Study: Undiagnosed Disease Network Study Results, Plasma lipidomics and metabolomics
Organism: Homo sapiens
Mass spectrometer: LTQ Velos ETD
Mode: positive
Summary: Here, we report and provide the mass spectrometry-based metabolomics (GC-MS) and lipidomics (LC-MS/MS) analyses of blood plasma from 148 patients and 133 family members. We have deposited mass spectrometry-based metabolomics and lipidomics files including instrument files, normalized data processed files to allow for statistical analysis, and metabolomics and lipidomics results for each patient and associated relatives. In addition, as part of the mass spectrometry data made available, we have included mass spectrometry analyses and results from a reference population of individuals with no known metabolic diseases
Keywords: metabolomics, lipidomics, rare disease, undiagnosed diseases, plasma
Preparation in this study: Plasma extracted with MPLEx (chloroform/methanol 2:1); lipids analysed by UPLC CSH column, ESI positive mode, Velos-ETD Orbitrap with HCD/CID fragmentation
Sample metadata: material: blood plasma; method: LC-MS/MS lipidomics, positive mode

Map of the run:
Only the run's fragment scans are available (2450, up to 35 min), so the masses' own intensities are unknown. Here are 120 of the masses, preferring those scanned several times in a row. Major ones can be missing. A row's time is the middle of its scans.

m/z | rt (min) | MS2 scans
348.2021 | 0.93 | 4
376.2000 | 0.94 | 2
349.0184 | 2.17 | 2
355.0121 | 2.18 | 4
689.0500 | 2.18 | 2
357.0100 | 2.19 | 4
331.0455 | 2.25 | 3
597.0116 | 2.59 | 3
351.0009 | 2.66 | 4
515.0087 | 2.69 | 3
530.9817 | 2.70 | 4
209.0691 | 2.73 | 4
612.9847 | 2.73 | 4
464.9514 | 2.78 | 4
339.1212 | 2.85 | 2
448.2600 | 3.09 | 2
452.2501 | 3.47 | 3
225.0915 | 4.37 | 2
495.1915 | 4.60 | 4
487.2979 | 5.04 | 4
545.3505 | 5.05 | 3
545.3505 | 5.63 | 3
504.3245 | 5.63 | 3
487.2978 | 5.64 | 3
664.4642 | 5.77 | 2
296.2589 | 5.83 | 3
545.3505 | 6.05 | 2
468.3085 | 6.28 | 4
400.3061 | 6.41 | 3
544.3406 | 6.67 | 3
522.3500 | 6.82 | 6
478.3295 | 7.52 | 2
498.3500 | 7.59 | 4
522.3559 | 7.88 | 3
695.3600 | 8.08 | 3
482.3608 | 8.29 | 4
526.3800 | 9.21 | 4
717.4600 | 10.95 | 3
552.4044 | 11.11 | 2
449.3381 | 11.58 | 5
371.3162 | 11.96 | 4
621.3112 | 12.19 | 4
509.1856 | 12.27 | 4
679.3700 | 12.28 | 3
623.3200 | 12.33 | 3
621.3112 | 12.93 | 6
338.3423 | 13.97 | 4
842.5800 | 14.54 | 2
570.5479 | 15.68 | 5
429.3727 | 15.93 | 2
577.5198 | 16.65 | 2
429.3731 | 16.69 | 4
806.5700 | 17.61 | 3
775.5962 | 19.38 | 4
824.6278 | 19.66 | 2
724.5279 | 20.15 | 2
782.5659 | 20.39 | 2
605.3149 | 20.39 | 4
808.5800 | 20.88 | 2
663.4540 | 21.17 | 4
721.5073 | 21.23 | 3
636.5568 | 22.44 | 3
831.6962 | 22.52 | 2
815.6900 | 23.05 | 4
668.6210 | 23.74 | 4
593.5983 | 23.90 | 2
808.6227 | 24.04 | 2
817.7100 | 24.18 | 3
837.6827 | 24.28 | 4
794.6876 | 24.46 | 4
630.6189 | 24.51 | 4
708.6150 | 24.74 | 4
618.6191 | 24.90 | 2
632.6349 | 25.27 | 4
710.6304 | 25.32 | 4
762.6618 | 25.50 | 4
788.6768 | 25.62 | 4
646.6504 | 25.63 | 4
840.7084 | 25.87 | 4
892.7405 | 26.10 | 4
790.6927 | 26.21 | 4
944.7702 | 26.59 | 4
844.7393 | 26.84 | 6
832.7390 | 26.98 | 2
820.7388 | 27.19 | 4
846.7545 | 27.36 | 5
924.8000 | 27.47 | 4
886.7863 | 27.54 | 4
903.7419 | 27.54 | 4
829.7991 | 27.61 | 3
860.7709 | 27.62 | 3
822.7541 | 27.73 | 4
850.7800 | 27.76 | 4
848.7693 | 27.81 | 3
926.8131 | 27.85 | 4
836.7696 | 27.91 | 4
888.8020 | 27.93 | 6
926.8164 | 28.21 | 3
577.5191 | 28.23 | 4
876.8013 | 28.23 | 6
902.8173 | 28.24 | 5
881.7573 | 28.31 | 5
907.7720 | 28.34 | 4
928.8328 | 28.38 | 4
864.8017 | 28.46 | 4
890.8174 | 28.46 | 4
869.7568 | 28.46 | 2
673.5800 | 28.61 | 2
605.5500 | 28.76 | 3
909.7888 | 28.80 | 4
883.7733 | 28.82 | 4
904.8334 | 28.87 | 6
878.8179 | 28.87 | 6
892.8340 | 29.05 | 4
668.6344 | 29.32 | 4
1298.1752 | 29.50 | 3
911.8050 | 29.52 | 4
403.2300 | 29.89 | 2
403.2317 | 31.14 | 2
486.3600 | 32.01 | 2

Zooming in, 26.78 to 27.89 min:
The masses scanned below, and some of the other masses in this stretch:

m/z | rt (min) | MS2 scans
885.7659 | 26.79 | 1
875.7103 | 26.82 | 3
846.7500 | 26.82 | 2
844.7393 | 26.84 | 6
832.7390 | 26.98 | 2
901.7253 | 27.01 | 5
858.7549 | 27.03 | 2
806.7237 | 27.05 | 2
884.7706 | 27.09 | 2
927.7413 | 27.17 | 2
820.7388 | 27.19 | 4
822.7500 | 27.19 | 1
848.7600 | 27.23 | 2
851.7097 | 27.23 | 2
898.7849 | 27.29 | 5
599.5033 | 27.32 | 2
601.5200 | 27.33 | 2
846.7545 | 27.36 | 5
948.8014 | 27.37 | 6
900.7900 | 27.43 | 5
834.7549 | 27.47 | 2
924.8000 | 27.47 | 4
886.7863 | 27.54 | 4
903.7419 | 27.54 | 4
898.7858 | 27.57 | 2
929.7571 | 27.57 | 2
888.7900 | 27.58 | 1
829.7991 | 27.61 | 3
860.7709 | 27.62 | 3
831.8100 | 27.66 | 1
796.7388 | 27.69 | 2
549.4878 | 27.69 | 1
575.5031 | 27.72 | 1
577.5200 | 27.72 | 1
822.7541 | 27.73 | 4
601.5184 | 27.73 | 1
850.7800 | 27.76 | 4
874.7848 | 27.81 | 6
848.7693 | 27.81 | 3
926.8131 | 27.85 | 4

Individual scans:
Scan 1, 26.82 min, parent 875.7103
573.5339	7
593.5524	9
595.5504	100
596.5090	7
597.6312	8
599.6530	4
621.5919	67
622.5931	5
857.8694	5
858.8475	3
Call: The ion is C55H96NaO6+. A better scan would help confirm this.

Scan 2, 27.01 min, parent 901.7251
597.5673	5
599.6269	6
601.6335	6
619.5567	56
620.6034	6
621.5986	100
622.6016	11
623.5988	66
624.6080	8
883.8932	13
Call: Best ion formula, uncertain: C57H98NaO6+.
Peak formulas, by exact mass:
- m/z 621.5986 C44H77O+
- m/z 623.5988 C40H79O4+

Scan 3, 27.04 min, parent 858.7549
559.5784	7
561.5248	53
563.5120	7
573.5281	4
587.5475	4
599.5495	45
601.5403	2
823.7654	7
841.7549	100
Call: The ion is C54H100NO6+. Likely class: Glycerolipids. A better scan would help confirm this.
Peak formulas, by exact mass:
- m/z 561.5248 C37H69O3+
- m/z 841.7549 C54H99NO5+•

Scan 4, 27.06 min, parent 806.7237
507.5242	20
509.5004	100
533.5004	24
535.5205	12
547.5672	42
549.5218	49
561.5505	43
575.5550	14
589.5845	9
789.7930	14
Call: Best ion formula, uncertain: C50H96NO6+.

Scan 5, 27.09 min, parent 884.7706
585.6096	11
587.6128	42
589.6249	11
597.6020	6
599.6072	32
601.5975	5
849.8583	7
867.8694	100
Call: Best ion formula, uncertain: C56H102NO6+. A better scan would help confirm this. Some main peaks are unassigned, so the spectrum may be mixed.

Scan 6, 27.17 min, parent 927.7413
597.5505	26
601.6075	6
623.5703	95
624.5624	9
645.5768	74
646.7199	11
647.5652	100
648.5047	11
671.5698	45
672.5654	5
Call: The ion is C59H100NaO6+. A better scan would help confirm this.

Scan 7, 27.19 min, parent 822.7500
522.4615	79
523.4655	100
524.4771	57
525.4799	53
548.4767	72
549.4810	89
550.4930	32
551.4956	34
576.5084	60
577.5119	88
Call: Best ion formula, uncertain: C51H100NO6+. A better scan would help confirm this.

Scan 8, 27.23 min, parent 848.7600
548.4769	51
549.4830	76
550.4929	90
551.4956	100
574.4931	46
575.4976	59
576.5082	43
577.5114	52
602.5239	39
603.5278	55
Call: The ion is C53H100NO6+. What was isolated is the M+2 isotope of that ion.

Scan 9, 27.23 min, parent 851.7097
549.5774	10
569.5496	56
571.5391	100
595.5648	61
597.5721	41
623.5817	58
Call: The ion is C53H96NaO6+. A better scan would help confirm this.

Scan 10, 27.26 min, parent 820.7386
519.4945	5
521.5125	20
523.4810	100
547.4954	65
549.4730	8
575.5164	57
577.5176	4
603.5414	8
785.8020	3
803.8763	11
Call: Best ion formula, uncertain: C51H98NO6+.

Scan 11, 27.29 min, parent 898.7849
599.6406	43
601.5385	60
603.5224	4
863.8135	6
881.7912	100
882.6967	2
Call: Best ion formula, uncertain: C57H104NO6+. A better scan would help confirm this.

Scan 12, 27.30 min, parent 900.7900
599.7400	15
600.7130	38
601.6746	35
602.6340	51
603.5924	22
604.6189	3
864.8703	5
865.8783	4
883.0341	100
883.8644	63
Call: Best ion formula, uncertain: C57H104NO6+. What was isolated is the M+2 isotope of that ion.

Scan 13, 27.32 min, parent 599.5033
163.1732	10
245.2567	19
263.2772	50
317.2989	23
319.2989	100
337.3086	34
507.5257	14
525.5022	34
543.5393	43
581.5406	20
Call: Best ion formula, uncertain: C39H67O4+.

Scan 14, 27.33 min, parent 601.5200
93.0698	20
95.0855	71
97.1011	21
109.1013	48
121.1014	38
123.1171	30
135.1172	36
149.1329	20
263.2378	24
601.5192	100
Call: Best ion formula, uncertain: C39H69O4+.
Peak formulas, by exact mass:
- m/z 93.0698 C7H9+
- m/z 95.0855 C7H11+
- m/z 97.1011 C7H13+
- m/z 109.1013 C8H13+
- m/z 121.1014 C9H13+
- m/z 123.1171 C9H15+
- m/z 135.1172 C10H15+
- m/z 149.1329 C11H17+
- m/z 263.2378 C18H31O+
- m/z 601.5192 C39H69O4+ (precursor)

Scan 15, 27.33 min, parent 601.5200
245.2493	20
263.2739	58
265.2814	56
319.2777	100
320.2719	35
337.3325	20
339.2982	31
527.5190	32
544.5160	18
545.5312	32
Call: Best ion formula, uncertain: C39H69O4+.

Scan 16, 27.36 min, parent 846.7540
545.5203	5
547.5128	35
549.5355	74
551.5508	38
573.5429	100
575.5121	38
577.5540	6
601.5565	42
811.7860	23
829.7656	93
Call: Best ion formula, uncertain: C53H100NO6+.

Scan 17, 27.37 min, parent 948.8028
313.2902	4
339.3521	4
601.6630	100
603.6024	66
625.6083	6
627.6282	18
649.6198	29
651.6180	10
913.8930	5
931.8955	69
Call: The ion is C61H106NO6+. A better scan would help confirm this.
Peak formulas, by exact mass:
- m/z 313.2902 C23H37+
- m/z 601.6630 C43H85+
- m/z 627.6282 C40H83O4+
- m/z 649.6198 C45H79NO+•

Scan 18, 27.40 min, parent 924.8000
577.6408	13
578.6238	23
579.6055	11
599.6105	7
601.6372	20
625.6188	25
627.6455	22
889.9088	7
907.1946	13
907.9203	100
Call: Best ion formula, uncertain: C59H106NO6+. A better scan would help confirm this.

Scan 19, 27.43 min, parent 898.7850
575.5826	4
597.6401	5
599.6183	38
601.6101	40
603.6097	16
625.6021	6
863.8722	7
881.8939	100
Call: The ion is C57H104NO6+. A better scan would help confirm this. Some main peaks are unassigned, so the spectrum may be mixed.

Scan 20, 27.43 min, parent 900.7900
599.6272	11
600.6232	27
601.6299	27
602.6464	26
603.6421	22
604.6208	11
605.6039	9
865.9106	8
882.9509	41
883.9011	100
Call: Best ion formula, uncertain: C57H104NO6+. What was isolated is the M+2 isotope of that ion.

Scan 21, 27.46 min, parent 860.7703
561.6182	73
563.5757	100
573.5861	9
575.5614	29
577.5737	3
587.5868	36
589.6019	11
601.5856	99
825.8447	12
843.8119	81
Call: Best ion formula, uncertain: C54H102NO6+. A better scan would help confirm this.

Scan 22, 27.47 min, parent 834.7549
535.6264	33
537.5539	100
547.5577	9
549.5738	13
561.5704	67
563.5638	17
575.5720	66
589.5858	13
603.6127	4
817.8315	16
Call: The ion is C52H100NO6+. A better scan would help confirm this.

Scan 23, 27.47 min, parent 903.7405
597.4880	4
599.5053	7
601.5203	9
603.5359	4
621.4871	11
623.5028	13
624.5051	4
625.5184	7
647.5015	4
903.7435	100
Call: Ion C57H100NaO6+, likely [M+Na]+ of C57H100O6; structure open. Likely class: Glycerolipids.
Peak formulas, by exact mass:
- m/z 599.5053 C39H67O4+
- m/z 647.5015 C41H68NaO4+
- m/z 903.7435 C57H100NaO6+ (precursor)

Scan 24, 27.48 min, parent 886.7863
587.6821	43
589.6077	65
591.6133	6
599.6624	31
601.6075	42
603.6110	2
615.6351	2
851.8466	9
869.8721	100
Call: The ion is C56H104NO6+. A better scan would help confirm this.

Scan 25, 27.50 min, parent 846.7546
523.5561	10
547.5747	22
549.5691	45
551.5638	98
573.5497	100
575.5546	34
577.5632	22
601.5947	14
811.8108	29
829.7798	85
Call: Best ion formula, uncertain: C53H100NO6+. A better scan would help confirm this.

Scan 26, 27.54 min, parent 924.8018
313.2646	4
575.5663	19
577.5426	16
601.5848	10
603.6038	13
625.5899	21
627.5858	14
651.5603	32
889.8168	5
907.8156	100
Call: Best ion formula, uncertain: C59H106NO6+. A better scan would help confirm this.

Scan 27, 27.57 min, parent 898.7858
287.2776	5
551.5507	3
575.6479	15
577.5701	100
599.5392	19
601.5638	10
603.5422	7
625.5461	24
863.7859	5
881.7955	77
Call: Appears at about the same time as scan 23, and the two masses fit one molecule, C57H100O6, as [M+Na]+ there and [M+NH4]+ here. So this ion is probably C57H104NO6+.
Peak formulas, by exact mass:
- m/z 575.6479 C41H83+
- m/z 577.5701 C42H73+
- m/z 599.5392 C40H71O3+
- m/z 625.5461 C41H71NO3+•

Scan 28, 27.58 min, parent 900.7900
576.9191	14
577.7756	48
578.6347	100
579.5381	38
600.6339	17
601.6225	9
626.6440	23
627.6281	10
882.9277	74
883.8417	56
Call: Best ion formula, uncertain: C57H104NO6+. What was isolated is the M+2 isotope of that ion.

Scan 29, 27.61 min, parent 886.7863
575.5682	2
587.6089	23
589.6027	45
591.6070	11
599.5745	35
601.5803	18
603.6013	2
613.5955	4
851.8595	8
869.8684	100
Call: Best ion formula, uncertain: C56H104NO6+.

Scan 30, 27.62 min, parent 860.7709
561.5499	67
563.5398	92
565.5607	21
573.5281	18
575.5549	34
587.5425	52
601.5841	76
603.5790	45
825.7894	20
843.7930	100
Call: Best ion formula, uncertain: C54H102NO6+.

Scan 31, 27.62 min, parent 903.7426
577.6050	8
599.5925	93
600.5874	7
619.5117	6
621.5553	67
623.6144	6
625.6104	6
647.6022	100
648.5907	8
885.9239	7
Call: The ion is C57H100NaO6+. A better scan would help confirm this.

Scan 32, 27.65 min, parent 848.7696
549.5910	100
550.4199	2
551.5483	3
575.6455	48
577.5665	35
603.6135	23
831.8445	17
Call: Best ion formula, uncertain: C53H102NO6+. A better scan would help confirm this.

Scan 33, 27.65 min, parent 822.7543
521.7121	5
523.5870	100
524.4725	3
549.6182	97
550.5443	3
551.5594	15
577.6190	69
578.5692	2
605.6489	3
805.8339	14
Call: Best ion formula, uncertain: C51H100NO6+. A better scan would help confirm this.

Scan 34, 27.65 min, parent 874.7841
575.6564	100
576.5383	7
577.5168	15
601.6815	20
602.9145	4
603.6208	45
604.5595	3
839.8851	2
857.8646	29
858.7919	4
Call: Best ion formula, uncertain: C55H104NO6+. A better scan would help confirm this.

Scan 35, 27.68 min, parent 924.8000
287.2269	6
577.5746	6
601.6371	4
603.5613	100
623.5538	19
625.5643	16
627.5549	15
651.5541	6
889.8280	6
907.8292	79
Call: Best ion formula, uncertain: C59H106NO6+. A better scan would help confirm this.
Peak formulas, by exact mass:
- m/z 603.5613 C39H73NO3+•
- m/z 627.5549 C38H75O6+
- m/z 651.5541 C40H75O6+

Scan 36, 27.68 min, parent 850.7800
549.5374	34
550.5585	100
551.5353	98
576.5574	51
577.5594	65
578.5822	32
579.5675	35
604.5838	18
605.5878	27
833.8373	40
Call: Best ion formula, uncertain: C53H102NO6+. What was isolated is the M+2 isotope of that ion.

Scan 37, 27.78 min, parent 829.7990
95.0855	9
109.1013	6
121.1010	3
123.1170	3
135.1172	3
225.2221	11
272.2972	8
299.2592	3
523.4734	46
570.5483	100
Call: By mass alone: 109.1013 C8H13+, 95.0855 C7H11+.

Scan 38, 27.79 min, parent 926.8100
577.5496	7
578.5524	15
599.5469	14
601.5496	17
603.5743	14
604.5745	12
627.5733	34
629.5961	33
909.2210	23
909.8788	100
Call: Best ion formula, uncertain: C59H106NO6+. What was isolated is the M+2 isotope of that ion.

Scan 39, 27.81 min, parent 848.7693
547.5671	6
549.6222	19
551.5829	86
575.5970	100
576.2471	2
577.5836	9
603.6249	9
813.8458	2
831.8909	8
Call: The ion is C53H102NO6+. A better scan would help confirm this.

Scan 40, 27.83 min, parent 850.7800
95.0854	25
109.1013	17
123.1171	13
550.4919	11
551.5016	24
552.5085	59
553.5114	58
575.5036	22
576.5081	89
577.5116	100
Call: Best ion formula, uncertain: C53H102NO6+. What was isolated is the M+2 isotope of that ion.

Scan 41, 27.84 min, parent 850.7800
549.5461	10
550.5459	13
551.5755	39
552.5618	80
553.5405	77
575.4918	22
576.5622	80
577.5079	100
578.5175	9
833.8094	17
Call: Best ion formula, uncertain: C53H102NO6+. What was isolated is the M+2 isotope of that ion.

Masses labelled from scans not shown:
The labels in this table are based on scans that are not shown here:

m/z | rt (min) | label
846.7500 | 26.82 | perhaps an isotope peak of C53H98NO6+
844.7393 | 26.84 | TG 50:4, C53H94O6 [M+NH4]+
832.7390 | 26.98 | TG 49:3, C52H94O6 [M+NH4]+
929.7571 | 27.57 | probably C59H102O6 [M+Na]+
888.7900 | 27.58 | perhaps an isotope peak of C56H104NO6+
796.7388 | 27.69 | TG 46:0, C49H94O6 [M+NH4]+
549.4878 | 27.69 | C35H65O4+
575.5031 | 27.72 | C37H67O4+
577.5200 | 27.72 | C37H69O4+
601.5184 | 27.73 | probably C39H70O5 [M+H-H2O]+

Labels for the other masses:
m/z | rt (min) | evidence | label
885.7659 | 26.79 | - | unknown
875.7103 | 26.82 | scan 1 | probably C55H96NaO6+
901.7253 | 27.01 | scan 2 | tentatively C57H98NaO6+
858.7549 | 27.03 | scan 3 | probably C54H100NO6+
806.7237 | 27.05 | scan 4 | tentatively C50H96NO6+
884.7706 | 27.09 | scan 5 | tentatively C56H102NO6+ (the spectrum may be mixed)
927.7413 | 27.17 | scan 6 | probably C59H100NaO6+
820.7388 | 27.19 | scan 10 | tentatively C51H98NO6+
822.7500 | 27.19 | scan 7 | tentatively C51H100NO6+
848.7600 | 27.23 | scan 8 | perhaps an isotope peak of C53H100NO6+
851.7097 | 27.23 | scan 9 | probably C53H96NaO6+
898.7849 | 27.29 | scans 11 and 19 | tentatively C57H104NO6+
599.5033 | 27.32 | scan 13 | tentatively C39H67O4+
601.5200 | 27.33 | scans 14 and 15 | tentatively C39H69O4+
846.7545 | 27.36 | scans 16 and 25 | tentatively C53H100NO6+
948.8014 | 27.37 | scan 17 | probably C61H106NO6+
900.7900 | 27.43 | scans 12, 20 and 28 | perhaps an isotope peak of C57H104NO6+
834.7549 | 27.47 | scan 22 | probably C52H100NO6+
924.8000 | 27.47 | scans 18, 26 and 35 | tentatively C59H106NO6+
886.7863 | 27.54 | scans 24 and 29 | probably C56H104NO6+
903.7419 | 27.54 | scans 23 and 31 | probably C57H100O6 [M+Na]+
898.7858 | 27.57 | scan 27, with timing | probably [M+NH4]+ of the molecule that gives 903.7419 (C57H100O6)
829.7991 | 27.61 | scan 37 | unknown
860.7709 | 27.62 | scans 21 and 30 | tentatively C54H102NO6+
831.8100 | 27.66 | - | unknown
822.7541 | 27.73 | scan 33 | tentatively C51H100NO6+
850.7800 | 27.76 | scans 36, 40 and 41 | perhaps an isotope peak of C53H102NO6+
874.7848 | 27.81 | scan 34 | tentatively C55H104NO6+
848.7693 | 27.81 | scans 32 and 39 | tentatively C53H102NO6+
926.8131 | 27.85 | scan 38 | perhaps an isotope peak of C59H106NO6+

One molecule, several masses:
- At 27.54 min, 2 masses probably come from one molecule, C57H100O6: 903.7419 [M+Na]+ and 898.7858 [M+NH4]+.